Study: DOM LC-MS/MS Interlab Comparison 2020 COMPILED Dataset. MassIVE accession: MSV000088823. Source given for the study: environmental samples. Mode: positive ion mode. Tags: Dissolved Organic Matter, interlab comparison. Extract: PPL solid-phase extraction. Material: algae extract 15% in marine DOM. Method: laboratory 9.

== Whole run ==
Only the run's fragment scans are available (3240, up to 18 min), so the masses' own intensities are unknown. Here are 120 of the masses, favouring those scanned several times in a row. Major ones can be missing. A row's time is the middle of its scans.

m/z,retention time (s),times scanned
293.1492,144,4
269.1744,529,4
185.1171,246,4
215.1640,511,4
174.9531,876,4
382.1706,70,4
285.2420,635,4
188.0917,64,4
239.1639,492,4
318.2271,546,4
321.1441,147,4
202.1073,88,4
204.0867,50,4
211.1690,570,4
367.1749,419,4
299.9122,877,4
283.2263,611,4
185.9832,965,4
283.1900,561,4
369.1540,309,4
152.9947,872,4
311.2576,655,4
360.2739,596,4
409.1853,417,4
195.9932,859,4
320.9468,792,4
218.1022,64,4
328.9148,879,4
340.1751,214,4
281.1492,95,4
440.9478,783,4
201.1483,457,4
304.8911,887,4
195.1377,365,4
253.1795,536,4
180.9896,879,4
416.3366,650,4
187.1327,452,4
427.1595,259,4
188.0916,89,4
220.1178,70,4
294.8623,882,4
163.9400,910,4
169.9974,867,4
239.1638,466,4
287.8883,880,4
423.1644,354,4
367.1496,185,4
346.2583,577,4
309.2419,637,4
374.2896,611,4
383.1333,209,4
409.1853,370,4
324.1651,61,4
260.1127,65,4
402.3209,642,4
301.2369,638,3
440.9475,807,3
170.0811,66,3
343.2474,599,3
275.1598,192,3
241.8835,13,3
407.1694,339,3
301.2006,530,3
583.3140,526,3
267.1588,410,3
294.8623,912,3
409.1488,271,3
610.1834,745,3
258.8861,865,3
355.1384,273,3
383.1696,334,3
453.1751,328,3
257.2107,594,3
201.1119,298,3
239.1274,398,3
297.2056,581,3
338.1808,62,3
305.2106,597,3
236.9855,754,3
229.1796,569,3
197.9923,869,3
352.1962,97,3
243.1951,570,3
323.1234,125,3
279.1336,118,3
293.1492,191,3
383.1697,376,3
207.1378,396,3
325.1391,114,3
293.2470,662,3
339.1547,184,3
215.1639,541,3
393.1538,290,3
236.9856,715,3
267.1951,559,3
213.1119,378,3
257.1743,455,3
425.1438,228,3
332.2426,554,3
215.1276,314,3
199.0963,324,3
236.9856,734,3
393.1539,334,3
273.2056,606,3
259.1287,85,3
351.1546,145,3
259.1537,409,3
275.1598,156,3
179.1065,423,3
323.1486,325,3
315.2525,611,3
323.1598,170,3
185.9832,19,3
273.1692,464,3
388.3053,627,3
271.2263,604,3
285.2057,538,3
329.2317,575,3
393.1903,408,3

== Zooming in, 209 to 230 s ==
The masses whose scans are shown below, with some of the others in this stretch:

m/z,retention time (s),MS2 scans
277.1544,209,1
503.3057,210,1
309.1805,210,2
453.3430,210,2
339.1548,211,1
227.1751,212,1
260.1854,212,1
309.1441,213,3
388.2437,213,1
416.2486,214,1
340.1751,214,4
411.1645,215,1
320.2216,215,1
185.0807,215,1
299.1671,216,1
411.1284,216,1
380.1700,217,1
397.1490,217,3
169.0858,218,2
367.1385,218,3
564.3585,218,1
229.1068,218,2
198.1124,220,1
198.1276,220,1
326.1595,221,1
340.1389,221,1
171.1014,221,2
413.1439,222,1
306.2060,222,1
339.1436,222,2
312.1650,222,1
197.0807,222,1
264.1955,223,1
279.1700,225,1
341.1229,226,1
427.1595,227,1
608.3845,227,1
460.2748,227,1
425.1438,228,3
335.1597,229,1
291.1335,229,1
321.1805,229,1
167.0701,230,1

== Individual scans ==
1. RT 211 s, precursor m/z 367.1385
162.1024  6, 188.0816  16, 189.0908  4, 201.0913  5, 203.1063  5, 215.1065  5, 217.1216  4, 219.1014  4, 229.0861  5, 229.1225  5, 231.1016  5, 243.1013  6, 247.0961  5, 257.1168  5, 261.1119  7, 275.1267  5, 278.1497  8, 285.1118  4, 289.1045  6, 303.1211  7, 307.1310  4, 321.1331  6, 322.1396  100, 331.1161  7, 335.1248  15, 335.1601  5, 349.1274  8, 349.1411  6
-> Ion formula probably C19H19N4O4+. May be an in-source fragment.

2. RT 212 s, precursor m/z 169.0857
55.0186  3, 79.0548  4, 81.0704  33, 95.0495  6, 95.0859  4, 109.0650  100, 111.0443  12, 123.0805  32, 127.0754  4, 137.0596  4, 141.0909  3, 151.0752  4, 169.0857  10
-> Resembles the [M+H-H2O]+ spectrum of Vanylglycol (COc1cc(C(O)CO)ccc1O, m/z 167.0703); the precursor differs by +H2. Ion formula C9H13O3+. Reads as two more hydrogens (a reduced form). The scaffold is a hypothesis.
Peak formulas, by exact mass: 169.0857 C9H13O3+ precursor; 151.0752 C9H11O2+; 137.0596 C8H9O2+; 127.0754 C7H11O2+; 123.0805 C8H11O+; 111.0443 C6H7O2+; 109.0650 C7H9O+; 95.0495 C6H7O+; 81.0704 C6H9+; 79.0548 C6H7+

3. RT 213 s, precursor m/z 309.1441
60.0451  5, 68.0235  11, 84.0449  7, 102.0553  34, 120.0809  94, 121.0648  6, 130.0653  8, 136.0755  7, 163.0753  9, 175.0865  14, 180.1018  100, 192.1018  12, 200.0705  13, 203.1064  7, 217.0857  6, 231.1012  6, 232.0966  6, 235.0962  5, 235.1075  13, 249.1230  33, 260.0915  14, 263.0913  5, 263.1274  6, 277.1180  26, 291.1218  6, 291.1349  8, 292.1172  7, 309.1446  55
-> Tentatively COC(=O)CC(N)C(=O)NC(Cc1ccccc1)C(=O)OC or a related isomer (C15H20N2O5, [M+H]+). Class: Carboxylic acids and derivatives.
Peak formulas, by exact mass: 309.1446 C15H21N2O5+ precursor; 291.1349 C15H19N2O4+; 277.1180 C14H17N2O4+; 263.0913 C14H15O5+; 260.0915 C14H14NO4+; 249.1230 C13H17N2O3+; 235.1075 C12H15N2O3+; 235.0962 C13H15O4+; 232.0966 C13H14NO3+; 231.1012 C14H15O3+; 217.0857 C13H13O3+; 203.1064 C13H15O2+; 200.0705 C12H10NO2+; 192.1018 C11H14NO2+; 180.1018 C10H14NO2+; 175.0865 C10H11N2O+; 163.0753 C10H11O2+; 136.0755 C8H10NO+; 130.0653 C9H8N+; 121.0648 C8H9O+; 120.0809 C8H10N+; 102.0553 C4H8NO2+; 84.0449 C4H6NO+; 60.0451 C2H6NO+
Chance of each structure for C15H20N2O5 [M+H]+: 0.30 COC(=O)CC(N)C(=O)NC(Cc1ccccc1)C(=O)OC; 0.70 other

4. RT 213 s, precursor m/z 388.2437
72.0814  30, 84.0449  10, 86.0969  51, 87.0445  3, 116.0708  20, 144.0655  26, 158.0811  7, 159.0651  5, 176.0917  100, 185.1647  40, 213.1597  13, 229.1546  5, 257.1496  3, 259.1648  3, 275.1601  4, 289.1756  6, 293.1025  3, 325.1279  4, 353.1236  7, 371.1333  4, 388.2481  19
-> Likely formula C18H33N3O6 ([M+H]+, ion C18H34N3O6+). Class: Polypeptides.
Peak formulas, by exact mass: 388.2481 C18H34N3O6+ precursor; 289.1756 C13H25N2O5+; 275.1601 C12H23N2O5+; 229.1546 C11H21N2O3+; 213.1597 C11H21N2O2+; 185.1647 C10H21N2O+; 176.0917 C7H14NO4+; 159.0651 C7H11O4+; 158.0811 C7H12NO3+; 144.0655 C6H10NO3+; 116.0708 C5H10NO2+; 86.0969 C5H12N+; 84.0449 C4H6NO+; 72.0814 C4H10N+

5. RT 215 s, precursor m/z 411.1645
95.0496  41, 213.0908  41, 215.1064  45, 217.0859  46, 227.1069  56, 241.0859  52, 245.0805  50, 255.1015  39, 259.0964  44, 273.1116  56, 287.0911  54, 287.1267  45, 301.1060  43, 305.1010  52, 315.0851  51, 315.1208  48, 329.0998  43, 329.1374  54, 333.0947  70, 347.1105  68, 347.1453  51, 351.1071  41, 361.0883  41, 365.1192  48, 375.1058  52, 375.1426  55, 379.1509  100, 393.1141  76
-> Ion formula probably C20H27O9+. The call may need more than this one scan.

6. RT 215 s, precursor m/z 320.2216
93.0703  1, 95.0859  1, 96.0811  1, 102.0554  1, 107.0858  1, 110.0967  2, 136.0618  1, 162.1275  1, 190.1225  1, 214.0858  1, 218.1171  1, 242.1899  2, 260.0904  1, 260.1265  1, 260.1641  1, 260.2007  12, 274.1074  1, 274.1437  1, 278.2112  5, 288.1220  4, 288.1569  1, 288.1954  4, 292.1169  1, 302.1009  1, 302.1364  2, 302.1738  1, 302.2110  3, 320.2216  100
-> The ion is C19H30NO3+.
Peak formulas, by exact mass: 320.2216 C19H30NO3+ precursor; 278.2112 C17H28NO2+; 260.2007 C17H26NO+; 260.1641 C16H22NO2+; 242.1899 C17H24N+; 218.1171 C13H16NO2+; 190.1225 C12H16NO+; 162.1275 C11H16N+; 110.0967 C7H12N+; 107.0858 C8H11+; 102.0554 C4H8NO2+; 96.0811 C6H10N+; 95.0859 C7H11+; 93.0703 C7H9+

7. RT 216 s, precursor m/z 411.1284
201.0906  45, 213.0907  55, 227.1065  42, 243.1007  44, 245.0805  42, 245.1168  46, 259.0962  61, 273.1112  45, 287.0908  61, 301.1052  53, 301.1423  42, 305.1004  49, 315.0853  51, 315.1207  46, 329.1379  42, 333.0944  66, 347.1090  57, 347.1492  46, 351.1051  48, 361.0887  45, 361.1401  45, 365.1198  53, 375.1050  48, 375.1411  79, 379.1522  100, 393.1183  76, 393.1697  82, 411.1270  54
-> Ion formula probably C19H23O10+. This scan alone may not settle the call.

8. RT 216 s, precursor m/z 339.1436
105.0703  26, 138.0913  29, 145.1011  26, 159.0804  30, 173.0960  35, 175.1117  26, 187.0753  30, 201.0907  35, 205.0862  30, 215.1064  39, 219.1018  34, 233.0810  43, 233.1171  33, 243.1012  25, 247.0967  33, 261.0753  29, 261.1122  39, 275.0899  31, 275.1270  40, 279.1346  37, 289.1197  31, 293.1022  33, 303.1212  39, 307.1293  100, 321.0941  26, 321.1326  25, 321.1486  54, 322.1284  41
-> Ion formula probably C17H23O7+.
Peak formulas, by exact mass: 293.1022 C15H17O6+; 261.1122 C15H17O4+; 247.0967 C14H15O4+; 243.1012 C15H15O3+; 233.1171 C14H17O3+; 233.0810 C13H13O4+; 219.1018 C13H15O3+; 215.1064 C14H15O2+; 205.0862 C12H13O3+; 201.0907 C13H13O2+; 187.0753 C12H11O2+; 175.1117 C12H15O+; 173.0960 C12H13O+; 159.0804 C11H11O+; 145.1011 C11H13+; 105.0703 C8H9+
Chance of each structure for C17H22O7 [M+H]+: 0.06 CC(=O)OC1C(C)C2C=CC(=O)C2(C)CC2C1OC(=O)C2(O)CO; 0.06 CC(=O)OC1(C)CCC2(O)C(OC(=O)C2(C)O)C2=C(C)C(=O)CC21; 0.88 other

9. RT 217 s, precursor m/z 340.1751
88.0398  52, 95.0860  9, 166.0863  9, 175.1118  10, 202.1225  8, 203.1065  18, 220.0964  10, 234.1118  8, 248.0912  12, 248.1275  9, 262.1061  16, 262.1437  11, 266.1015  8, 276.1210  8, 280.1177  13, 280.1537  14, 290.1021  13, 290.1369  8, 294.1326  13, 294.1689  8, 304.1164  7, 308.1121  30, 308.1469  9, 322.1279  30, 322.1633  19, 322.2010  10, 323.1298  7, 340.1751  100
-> The ion is C17H26NO6+. This scan alone may not settle the call.

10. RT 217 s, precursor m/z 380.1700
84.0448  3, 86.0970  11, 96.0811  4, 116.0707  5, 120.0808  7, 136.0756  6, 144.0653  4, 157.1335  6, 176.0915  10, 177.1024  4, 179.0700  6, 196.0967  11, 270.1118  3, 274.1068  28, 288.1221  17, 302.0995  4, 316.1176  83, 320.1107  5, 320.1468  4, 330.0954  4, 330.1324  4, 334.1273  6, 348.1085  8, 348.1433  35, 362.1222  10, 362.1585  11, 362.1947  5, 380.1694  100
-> Likely formula C19H25NO7 ([M+H]+, ion C19H26NO7+).

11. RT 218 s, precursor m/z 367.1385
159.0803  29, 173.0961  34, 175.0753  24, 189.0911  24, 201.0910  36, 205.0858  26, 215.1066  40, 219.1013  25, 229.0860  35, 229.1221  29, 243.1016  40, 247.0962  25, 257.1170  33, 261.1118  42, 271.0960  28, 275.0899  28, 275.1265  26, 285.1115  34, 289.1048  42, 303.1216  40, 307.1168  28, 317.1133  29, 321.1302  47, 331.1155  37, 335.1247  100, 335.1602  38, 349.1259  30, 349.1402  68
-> Likely formula C18H22O8 ([M+H]+, ion C18H23O8+).
Peak formulas, by exact mass: 261.1118 C15H17O4+; 257.1170 C16H17O3+; 247.0962 C14H15O4+; 243.1016 C15H15O3+; 229.1221 C15H17O2+; 229.0860 C14H13O3+; 219.1013 C13H15O3+; 215.1066 C14H15O2+; 205.0858 C12H13O3+; 201.0910 C13H13O2+; 189.0911 C12H13O2+; 175.0753 C11H11O2+; 173.0961 C12H13O+; 159.0803 C11H11O+

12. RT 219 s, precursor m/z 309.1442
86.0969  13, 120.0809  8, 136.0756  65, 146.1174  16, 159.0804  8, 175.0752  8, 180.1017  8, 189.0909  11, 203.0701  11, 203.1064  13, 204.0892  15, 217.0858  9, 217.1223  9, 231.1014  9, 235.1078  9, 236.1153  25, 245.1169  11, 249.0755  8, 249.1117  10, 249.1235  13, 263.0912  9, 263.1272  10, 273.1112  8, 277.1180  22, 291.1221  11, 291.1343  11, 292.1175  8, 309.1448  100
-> Likely formula C15H20N2O5 ([M+H]+, ion C15H21N2O5+).
Peak formulas, by exact mass: 309.1448 C15H21N2O5+ precursor; 291.1343 C15H19N2O4+; 277.1180 C14H17N2O4+; 263.0912 C14H15O5+; 249.1235 C13H17N2O3+; 249.0755 C13H13O5+; 236.1153 C12H16N2O3+•; 235.1078 C12H15N2O3+; 231.1014 C14H15O3+; 217.1223 C14H17O2+; 217.0858 C13H13O3+; 204.0892 C11H12N2O2+•; 203.1064 C13H15O2+; 203.0701 C12H11O3+; 189.0909 C12H13O2+; 180.1017 C10H14NO2+; 175.0752 C11H11O2+; 159.0804 C11H11O+; 146.1174 C7H16NO2+; 136.0756 C8H10NO+; 120.0809 C8H10N+; 86.0969 C5H12N+

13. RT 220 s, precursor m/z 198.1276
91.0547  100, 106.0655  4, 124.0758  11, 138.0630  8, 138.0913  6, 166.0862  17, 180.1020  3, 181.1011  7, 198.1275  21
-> The ion is C14H16N+. Class: Benzene and substituted derivatives.
Peak formulas, by exact mass: 198.1275 C14H16N+ precursor; 181.1011 C14H13+; 91.0547 C7H7+

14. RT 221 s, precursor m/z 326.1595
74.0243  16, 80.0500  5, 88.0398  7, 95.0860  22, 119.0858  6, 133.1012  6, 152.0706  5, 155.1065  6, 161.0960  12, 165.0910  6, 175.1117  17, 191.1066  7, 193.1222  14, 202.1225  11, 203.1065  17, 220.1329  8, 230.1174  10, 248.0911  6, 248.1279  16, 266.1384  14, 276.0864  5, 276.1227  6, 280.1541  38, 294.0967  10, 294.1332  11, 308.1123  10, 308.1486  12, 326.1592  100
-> Likely formula C16H23NO6 ([M+H]+, ion C16H24NO6+). Class: Carboxylic acids and derivatives.
Peak formulas, by exact mass: 326.1592 C16H24NO6+ precursor; 280.1541 C15H22NO4+; 276.1227 C15H18NO4+; 266.1384 C14H20NO4+; 248.1279 C14H18NO3+; 230.1174 C14H16NO2+; 220.1329 C13H18NO2+; 203.1065 C13H15O2+; 202.1225 C13H16NO+; 193.1222 C12H17O2+; 191.1066 C12H15O2+; 175.1117 C12H15O+; 165.0910 C10H13O2+; 161.0960 C11H13O+; 155.1065 C9H15O2+; 152.0706 C8H10NO2+; 133.1012 C10H13+; 119.0858 C9H11+; 95.0860 C7H11+; 88.0398 C3H6NO2+; 80.0500 C5H6N+; 74.0243 C2H4NO2+

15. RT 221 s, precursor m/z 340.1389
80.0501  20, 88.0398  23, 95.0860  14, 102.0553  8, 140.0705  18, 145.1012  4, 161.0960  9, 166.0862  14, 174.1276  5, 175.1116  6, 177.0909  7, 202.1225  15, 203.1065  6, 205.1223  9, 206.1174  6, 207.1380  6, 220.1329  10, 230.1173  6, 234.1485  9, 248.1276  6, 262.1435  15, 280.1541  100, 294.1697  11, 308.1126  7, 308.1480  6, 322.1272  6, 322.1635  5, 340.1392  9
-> The ion is C16H22NO7+.
Peak formulas, by exact mass: 340.1392 C16H22NO7+ precursor; 308.1126 C15H18NO6+; 262.1435 C15H20NO3+; 234.1485 C14H20NO2+; 230.1173 C14H16NO2+; 220.1329 C13H18NO2+; 207.1380 C13H19O2+; 206.1174 C12H16NO2+; 205.1223 C13H17O2+; 203.1065 C13H15O2+; 202.1225 C13H16NO+; 177.0909 C11H13O2+; 175.1116 C12H15O+; 174.1276 C12H16N+; 166.0862 C9H12NO2+; 161.0960 C11H13O+; 145.1012 C11H13+; 140.0705 C7H10NO2+; 102.0553 C4H8NO2+; 95.0860 C7H11+; 88.0398 C3H6NO2+; 80.0501 C5H6N+

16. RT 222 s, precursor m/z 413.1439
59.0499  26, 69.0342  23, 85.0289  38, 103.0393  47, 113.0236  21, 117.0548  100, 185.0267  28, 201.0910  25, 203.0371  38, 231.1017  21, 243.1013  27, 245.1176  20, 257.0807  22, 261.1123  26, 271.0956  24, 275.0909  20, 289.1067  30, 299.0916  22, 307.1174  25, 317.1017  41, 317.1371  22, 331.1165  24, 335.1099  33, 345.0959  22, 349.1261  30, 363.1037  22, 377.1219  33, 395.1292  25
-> Likely formula C19H24O10 ([M+H]+, ion C19H25O10+).
Peak formulas, by exact mass: 317.1017 C17H17O6+; 307.1174 C16H19O6+; 299.0916 C17H15O5+; 289.1067 C16H17O5+; 261.1123 C15H17O4+; 245.1176 C15H17O3+; 243.1013 C15H15O3+; 231.1017 C14H15O3+; 201.0910 C13H13O2+; 117.0548 C5H9O3+; 113.0236 C5H5O3+; 103.0393 C4H7O3+; 85.0289 C4H5O2+; 69.0342 C4H5O+; 59.0499 C3H7O+

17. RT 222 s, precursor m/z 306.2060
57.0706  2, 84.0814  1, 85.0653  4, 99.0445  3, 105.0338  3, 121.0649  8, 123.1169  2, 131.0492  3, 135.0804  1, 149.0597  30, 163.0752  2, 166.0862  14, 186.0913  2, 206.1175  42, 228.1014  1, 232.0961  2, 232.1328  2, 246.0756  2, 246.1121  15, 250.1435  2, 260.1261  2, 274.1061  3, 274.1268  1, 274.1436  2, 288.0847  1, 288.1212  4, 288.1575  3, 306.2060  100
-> Likely formula C18H27NO3 ([M+H]+, ion C18H28NO3+).
Peak formulas, by exact mass: 306.2060 C18H28NO3+ precursor; 250.1435 C14H20NO3+; 206.1175 C12H16NO2+; 166.0862 C9H12NO2+; 163.0752 C10H11O2+; 149.0597 C9H9O2+; 131.0492 C9H7O+; 123.1169 C9H15+; 121.0649 C8H9O+; 105.0338 C7H5O+; 99.0445 C5H7O2+; 85.0653 C5H9O+; 57.0706 C4H9+
Chance of each structure for C18H27NO3 [M+H]+: 0.13 CC1(C)CC(O)CC(C)(C)N1CCOC(=O)c1ccccc1 (in silico); 0.87 other

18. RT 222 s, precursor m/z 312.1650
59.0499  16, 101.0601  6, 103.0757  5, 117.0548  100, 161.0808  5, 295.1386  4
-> Likely formula C12H22O8 ([M+NH4]+, ion C12H26NO8+).
Peak formulas, by exact mass: 295.1386 C12H23O8+; 161.0808 C7H13O4+; 117.0548 C5H9O3+; 103.0757 C5H11O2+; 101.0601 C5H9O2+; 59.0499 C3H7O+
Chance of each structure for C12H22O8 [M+NH4]+: 0.09 COC(=O)COCCOCCOCCOCC(=O)OC; 0.08 CC(O)C(=O)OCCOCCOCCOC(=O)C(C)O; 0.06 O=C(O)CCOCCOCCOCCOCCC(=O)O; 0.04 COCC(=O)OCCOCCOCCOC(=O)COC; 0.73 other

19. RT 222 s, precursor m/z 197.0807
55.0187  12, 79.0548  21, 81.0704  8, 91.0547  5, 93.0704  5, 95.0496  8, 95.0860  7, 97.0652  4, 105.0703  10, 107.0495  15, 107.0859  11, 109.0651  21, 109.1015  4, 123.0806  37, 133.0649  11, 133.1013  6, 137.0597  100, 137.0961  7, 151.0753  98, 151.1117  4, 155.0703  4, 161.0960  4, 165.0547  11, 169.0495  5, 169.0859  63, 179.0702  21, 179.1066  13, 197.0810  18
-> The ion is C10H13O4+.
Peak formulas, by exact mass: 197.0810 C10H13O4+ precursor; 179.0702 C10H11O3+; 169.0859 C9H13O3+; 169.0495 C8H9O4+; 165.0547 C9H9O3+; 151.0753 C9H11O2+; 137.0597 C8H9O2+; 133.0649 C9H9O+; 123.0806 C8H11O+; 109.0651 C7H9O+; 107.0859 C8H11+; 107.0495 C7H7O+; 105.0703 C8H9+; 95.0860 C7H11+; 95.0496 C6H7O+; 93.0704 C7H9+; 91.0547 C7H7+; 81.0704 C6H9+; 79.0548 C6H7+; 55.0187 C3H3O+

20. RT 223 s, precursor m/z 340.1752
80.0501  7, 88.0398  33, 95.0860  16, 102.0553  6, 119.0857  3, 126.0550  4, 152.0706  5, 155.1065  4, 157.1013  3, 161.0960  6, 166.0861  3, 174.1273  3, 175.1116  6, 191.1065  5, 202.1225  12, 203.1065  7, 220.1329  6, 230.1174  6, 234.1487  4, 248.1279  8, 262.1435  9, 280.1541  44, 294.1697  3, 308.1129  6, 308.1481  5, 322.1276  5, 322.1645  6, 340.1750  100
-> Likely formula C17H25NO6 ([M+H]+, ion C17H26NO6+). Class: Carboxylic acids and derivatives.
Peak formulas, by exact mass: 340.1750 C17H26NO6+ precursor; 294.1697 C16H24NO4+; 280.1541 C15H22NO4+; 262.1435 C15H20NO3+; 248.1279 C14H18NO3+; 234.1487 C14H20NO2+; 230.1174 C14H16NO2+; 220.1329 C13H18NO2+; 203.1065 C13H15O2+; 202.1225 C13H16NO+; 191.1065 C12H15O2+; 175.1116 C12H15O+; 174.1273 C12H16N+; 166.0861 C9H12NO2+; 161.0960 C11H13O+; 157.1013 C12H13+; 155.1065 C9H15O2+; 152.0706 C8H10NO2+; 126.0550 C6H8NO2+; 119.0857 C9H11+; 102.0553 C4H8NO2+; 95.0860 C7H11+; 88.0398 C3H6NO2+; 80.0501 C5H6N+

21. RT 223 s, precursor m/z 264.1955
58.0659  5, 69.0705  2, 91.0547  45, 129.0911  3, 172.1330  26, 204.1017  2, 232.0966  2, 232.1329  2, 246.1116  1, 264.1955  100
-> Likely formula C16H26NO2 ([M]+, ion C16H26NO2+).
Peak formulas, by exact mass: 264.1955 C16H26NO2+ precursor; 172.1330 C9H18NO2+; 129.0911 C7H13O2+; 91.0547 C7H7+; 69.0705 C5H9+; 58.0659 C3H8N+
Chance of each structure: 0.21 COC(=O)CCCCC[N+](C)(C)Cc1ccccc1 as [M]+ (in silico); 0.09 methyl 6-[benzyl(ethyl)amino]hexanoate, CCN(CCCCCC(=O)OC)Cc1ccccc1 as [M+H]+; 0.70 other

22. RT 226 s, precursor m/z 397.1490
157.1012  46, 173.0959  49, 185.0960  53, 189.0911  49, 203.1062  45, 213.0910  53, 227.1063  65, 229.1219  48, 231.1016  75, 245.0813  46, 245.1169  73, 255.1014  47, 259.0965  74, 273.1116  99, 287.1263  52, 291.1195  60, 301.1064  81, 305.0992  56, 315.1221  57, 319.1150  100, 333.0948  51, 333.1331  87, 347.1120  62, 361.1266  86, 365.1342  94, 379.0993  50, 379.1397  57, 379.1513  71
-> Likely formula C19H24O9 ([M+H]+, ion C19H25O9+).

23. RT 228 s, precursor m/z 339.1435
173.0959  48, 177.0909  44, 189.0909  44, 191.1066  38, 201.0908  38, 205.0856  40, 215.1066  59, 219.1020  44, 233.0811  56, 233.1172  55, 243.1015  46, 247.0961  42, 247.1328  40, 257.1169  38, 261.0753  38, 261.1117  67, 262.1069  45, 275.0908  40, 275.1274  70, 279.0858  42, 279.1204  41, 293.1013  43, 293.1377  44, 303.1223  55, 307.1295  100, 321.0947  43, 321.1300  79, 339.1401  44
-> Likely formula C17H22O7 ([M+H]+, ion C17H23O7+).
Peak formulas, by exact mass: 275.1274 C16H19O4+; 261.1117 C15H17O4+; 257.1169 C16H17O3+; 247.1328 C15H19O3+; 247.0961 C14H15O4+; 243.1015 C15H15O3+; 233.1172 C14H17O3+; 233.0811 C13H13O4+; 219.1020 C13H15O3+; 215.1066 C14H15O2+; 205.0856 C12H13O3+; 201.0908 C13H13O2+; 191.1066 C12H15O2+; 189.0909 C12H13O2+; 177.0909 C11H13O2+; 173.0959 C12H13O+

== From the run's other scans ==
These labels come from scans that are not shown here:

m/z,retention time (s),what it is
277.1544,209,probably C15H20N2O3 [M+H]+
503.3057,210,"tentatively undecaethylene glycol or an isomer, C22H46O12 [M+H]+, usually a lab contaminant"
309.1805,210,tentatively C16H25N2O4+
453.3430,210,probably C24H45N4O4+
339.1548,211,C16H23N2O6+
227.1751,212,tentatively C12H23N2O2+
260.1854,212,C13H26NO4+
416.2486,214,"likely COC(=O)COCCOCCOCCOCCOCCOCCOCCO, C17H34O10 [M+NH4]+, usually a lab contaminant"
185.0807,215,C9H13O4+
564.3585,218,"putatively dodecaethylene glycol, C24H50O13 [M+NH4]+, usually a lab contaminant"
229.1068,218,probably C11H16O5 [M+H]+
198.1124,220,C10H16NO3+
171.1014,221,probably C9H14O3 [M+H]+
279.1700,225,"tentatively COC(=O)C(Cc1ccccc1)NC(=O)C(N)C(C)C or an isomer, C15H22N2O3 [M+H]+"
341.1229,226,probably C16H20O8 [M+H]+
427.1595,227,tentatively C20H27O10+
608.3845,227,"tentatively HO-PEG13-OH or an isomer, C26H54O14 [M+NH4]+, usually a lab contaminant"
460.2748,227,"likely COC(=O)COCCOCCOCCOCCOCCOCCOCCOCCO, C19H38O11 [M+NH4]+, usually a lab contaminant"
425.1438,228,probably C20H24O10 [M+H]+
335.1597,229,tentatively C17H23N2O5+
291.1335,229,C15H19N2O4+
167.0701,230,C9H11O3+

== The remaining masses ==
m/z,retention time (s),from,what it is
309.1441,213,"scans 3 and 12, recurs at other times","tentatively COC(=O)CC(N)C(=O)NC(Cc1ccccc1)C(=O)OC or an isomer, C15H20N2O5 [M+H]+ (perhaps background, or a peak's tail)"
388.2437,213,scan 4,probably C18H33N3O6 [M+H]+
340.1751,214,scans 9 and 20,probably C17H25NO6 [M+H]+
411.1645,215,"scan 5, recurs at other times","tentatively C20H27O9+ (perhaps background, or a peak's tail)"
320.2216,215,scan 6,C19H30NO3+
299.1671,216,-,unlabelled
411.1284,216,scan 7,tentatively C19H23O10+
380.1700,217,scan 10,probably C19H25NO7 [M+H]+
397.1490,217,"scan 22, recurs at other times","probably C19H24O9 [M+H]+ (perhaps background, or a peak's tail)"
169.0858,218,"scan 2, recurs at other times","C9H13O3+ (perhaps background, or a peak's tail)"
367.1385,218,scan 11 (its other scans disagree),probably C18H22O8 [M+H]+
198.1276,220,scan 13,C14H16N+
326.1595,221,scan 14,probably C16H23NO6 [M+H]+
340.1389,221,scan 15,C16H22NO7+
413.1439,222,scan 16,probably C19H24O10 [M+H]+
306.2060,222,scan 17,probably C18H27NO3 [M+H]+
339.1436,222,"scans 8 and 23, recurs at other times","probably C17H22O7 [M+H]+ (perhaps background, or a peak's tail)"
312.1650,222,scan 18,probably C12H22O8 [M+NH4]+
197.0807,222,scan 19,C10H13O4+
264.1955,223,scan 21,probably C16H26NO2 [M]+
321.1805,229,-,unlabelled